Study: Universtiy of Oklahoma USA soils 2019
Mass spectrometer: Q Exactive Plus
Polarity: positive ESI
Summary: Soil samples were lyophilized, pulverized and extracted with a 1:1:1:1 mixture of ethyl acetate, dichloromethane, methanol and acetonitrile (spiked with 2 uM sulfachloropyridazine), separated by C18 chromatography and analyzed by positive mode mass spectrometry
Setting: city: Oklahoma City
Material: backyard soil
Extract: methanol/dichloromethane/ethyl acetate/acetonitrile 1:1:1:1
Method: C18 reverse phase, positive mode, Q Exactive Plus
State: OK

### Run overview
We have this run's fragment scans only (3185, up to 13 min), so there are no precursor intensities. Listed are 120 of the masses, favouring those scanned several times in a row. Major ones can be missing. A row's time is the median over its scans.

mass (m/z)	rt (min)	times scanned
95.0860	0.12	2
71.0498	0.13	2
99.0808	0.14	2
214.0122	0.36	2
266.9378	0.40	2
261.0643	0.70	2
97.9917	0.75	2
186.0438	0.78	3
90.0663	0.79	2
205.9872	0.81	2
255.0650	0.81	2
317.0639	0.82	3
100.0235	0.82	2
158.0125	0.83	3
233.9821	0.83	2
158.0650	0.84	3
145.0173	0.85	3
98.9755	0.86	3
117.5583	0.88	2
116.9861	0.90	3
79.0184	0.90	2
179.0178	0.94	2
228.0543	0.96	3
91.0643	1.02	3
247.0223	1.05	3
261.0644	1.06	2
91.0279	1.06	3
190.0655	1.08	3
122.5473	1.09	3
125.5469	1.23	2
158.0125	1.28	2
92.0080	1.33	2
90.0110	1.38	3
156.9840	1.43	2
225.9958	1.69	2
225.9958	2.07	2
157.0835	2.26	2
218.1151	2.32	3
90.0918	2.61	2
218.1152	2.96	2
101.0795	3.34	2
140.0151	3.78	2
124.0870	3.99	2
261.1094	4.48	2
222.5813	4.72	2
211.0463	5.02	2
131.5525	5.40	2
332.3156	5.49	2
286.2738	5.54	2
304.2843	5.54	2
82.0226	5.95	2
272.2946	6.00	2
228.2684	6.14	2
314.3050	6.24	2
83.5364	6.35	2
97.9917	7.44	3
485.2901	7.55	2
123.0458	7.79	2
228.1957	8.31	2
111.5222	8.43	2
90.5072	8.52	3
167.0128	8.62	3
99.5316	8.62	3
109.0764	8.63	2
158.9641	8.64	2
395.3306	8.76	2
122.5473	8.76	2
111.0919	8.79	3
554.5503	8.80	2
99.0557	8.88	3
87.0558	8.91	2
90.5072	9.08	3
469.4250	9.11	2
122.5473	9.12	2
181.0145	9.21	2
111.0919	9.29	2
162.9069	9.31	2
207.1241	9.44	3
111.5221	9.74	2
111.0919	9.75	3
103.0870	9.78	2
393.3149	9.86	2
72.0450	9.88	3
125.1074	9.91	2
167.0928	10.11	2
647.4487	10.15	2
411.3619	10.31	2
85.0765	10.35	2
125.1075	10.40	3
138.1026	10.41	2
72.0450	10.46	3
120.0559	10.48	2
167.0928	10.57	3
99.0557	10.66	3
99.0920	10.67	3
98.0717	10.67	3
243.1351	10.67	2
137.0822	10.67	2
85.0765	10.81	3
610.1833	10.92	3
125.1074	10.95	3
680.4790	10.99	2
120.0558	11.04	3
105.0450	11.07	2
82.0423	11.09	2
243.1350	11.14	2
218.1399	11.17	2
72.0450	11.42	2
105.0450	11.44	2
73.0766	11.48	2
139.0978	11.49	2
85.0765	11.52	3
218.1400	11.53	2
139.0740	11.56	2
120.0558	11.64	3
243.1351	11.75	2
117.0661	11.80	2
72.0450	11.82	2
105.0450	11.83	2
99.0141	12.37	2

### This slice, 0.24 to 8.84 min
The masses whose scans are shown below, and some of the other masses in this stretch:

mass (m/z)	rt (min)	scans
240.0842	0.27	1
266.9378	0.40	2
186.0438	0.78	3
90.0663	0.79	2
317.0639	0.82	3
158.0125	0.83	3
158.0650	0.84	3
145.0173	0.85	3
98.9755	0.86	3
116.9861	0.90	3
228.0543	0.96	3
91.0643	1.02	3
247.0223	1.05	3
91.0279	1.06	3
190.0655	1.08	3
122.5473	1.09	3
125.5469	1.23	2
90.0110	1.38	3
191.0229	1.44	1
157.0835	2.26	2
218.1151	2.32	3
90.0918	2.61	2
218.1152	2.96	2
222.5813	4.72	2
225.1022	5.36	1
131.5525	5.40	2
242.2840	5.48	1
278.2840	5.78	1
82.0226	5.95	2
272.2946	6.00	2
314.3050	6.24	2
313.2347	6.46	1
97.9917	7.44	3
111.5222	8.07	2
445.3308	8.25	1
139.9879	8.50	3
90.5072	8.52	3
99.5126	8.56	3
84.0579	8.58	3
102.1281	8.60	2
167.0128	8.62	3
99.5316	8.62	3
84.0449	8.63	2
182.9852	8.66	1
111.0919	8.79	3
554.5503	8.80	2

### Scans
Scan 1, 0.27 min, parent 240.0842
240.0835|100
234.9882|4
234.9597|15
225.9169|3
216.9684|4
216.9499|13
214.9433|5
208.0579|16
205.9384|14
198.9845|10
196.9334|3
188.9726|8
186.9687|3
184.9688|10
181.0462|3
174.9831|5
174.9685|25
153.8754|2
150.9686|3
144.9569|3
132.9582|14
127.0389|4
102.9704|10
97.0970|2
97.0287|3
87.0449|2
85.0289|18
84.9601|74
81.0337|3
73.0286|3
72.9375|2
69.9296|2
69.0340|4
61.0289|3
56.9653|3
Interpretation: Losses from the precursor: CH4O to 208.0579. By mass alone: 85.0289 C4H5O2+, 69.0340 C4H5O+.

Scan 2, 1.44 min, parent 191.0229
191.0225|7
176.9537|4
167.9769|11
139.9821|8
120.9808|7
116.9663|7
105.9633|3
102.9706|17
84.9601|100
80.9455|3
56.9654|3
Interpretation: Likely inorganic or metal-containing ion.

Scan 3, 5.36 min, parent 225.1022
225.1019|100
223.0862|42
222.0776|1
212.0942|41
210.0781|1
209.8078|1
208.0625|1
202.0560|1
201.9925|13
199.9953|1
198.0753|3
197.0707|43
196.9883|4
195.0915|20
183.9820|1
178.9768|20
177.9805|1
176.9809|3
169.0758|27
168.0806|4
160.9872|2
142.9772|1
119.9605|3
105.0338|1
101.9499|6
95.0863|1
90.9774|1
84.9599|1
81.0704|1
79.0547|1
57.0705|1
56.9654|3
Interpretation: Composition C14H13N2O+; not identified further.
Peak assignments:
  168.0806 C12H10N+ (C2H3NO lost)
  169.0758 C11H9N2+ (C3H4O lost)
  195.0915 C13H11N2+ (CH2O lost)
  197.0707 C12H9N2O+ (C2H4 lost)
  212.0942 C13H12N2O+•
  225.1019 C14H13N2O+ (precursor)

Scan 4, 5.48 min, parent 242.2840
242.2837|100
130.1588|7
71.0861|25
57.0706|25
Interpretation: Composition C16H36N+; not identified further. Class: Organonitrogen compounds.
Peak assignments:
  57.0706 C4H9+
  71.0861 C5H11+
  130.1588 C8H20N+
  242.2837 C16H36N+ (precursor)

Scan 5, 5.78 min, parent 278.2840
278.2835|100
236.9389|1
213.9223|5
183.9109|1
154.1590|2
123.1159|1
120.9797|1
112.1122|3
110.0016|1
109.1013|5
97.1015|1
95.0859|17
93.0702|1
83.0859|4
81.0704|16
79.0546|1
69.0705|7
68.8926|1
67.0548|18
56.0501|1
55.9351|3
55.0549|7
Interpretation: C19H36N+; most likely C19H35N as [M+H]+. No structure assigned.
Peak assignments:
  55.0549 C4H7+
  56.0501 C3H6N+
  67.0548 C5H7+
  69.0705 C5H9+
  79.0546 C6H7+
  81.0704 C6H9+
  83.0859 C6H11+
  93.0702 C7H9+
  95.0859 C7H11+
  97.1015 C7H13+
  109.1013 C8H13+
  112.1122 C7H14N+
  154.1590 C10H20N+
  278.2835 C19H36N+ (precursor)

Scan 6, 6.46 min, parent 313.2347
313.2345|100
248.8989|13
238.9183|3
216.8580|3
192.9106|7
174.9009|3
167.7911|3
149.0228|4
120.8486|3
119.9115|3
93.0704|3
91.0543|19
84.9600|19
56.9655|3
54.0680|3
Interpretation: By mass alone: 93.0704 C7H9+, 91.0543 C7H7+. Commonly read as 91.0543 (benzyl or tropylium), though other structures fit.

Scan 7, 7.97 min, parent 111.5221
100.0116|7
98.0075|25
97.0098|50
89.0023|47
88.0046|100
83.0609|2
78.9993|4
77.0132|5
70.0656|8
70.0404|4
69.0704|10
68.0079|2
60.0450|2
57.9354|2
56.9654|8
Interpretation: Not annotated.

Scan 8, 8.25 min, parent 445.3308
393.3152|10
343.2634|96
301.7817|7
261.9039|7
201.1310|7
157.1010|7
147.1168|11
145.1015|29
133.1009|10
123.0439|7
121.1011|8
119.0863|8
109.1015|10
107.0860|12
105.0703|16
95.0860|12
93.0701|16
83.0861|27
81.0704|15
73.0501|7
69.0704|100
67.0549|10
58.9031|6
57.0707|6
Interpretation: C28H45O4+; most likely C28H44O4 as [M+H]+. No structure assigned.
Peak assignments:
  57.0707 C4H9+
  67.0549 C5H7+
  69.0704 C5H9+
  81.0704 C6H9+
  83.0861 C6H11+
  93.0701 C7H9+
  95.0860 C7H11+
  105.0703 C8H9+
  107.0860 C8H11+
  109.1015 C8H13+
  119.0863 C9H11+
  121.1011 C9H13+
  123.0439 C7H7O2+
  133.1009 C10H13+
  145.1015 C11H13+
  147.1168 C11H15+
  157.1010 C12H13+
  343.2634 C23H35O2+

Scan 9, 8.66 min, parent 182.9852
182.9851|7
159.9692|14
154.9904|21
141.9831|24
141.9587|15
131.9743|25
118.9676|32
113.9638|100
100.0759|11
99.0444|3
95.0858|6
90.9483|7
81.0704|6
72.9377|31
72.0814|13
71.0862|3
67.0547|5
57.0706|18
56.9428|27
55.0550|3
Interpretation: Likely inorganic or metal-containing ion.

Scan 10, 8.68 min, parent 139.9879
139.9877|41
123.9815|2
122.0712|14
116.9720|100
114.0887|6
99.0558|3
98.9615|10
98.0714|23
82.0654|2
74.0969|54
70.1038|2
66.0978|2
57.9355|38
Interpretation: Likely inorganic or metal-containing ion. This scan alone may not settle the call.

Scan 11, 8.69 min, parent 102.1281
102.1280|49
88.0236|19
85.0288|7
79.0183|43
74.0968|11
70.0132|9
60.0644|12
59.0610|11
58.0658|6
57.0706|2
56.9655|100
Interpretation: Tentative composition C6H16N+. Much of the strong signal is not assigned to this ion.

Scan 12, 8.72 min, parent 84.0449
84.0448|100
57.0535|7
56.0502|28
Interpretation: Tentative composition C4H6NO+.
Peak assignments:
  56.0502 C3H6N+ (CO lost)
  84.0448 C4H6NO+ (precursor)

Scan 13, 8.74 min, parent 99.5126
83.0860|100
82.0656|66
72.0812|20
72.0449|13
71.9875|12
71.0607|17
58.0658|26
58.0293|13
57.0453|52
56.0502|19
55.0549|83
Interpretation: No annotation.

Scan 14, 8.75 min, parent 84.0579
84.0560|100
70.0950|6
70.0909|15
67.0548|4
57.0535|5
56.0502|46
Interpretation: By mass alone: 67.0548 C5H7+, 56.0502 C3H6N+.

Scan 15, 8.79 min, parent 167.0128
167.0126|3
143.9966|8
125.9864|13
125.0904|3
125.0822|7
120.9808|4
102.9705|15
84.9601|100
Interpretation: Likely inorganic or metal-containing ion.

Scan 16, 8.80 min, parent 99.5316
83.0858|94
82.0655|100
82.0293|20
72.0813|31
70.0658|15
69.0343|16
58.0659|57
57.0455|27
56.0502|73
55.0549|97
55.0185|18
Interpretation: Not annotated.

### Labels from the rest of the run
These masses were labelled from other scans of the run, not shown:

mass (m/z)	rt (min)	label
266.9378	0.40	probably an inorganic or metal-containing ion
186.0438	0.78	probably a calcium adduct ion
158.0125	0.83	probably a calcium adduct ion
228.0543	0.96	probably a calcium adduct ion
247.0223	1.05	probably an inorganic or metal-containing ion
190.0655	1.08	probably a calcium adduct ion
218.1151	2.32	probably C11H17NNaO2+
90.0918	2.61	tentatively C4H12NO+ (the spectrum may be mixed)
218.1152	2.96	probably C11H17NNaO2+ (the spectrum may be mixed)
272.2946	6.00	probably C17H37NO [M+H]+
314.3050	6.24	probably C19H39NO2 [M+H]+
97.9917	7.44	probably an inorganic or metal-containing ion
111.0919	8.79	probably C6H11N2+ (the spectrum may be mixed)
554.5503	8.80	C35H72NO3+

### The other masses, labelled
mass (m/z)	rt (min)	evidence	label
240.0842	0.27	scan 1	unknown
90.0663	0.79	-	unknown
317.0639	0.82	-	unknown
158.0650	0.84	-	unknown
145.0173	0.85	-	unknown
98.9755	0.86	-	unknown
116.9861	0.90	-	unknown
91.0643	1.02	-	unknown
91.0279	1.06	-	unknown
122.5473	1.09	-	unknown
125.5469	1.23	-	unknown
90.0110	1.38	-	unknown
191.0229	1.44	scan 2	probably an inorganic or metal-containing ion
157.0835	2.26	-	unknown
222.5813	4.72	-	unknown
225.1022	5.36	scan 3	C14H13N2O+
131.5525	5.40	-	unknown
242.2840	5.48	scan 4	C16H36N+
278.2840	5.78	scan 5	probably C19H35N [M+H]+
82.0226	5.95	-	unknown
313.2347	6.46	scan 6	unknown
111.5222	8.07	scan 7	unknown
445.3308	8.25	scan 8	probably C28H44O4 [M+H]+
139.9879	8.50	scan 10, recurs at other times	probably an inorganic or metal-containing ion (perhaps background, or a peak's tail)
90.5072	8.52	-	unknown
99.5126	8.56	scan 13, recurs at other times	unknown (perhaps background, or a peak's tail)
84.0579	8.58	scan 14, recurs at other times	unknown (perhaps background, or a peak's tail)
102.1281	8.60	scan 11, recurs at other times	tentatively C6H16N+ (the spectrum may be mixed) (perhaps background, or a peak's tail)
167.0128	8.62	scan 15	probably an inorganic or metal-containing ion
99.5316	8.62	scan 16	unknown
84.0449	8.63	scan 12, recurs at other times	tentatively C4H6NO+ (perhaps background, or a peak's tail)
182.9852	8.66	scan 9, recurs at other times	probably an inorganic or metal-containing ion (perhaps background, or a peak's tail)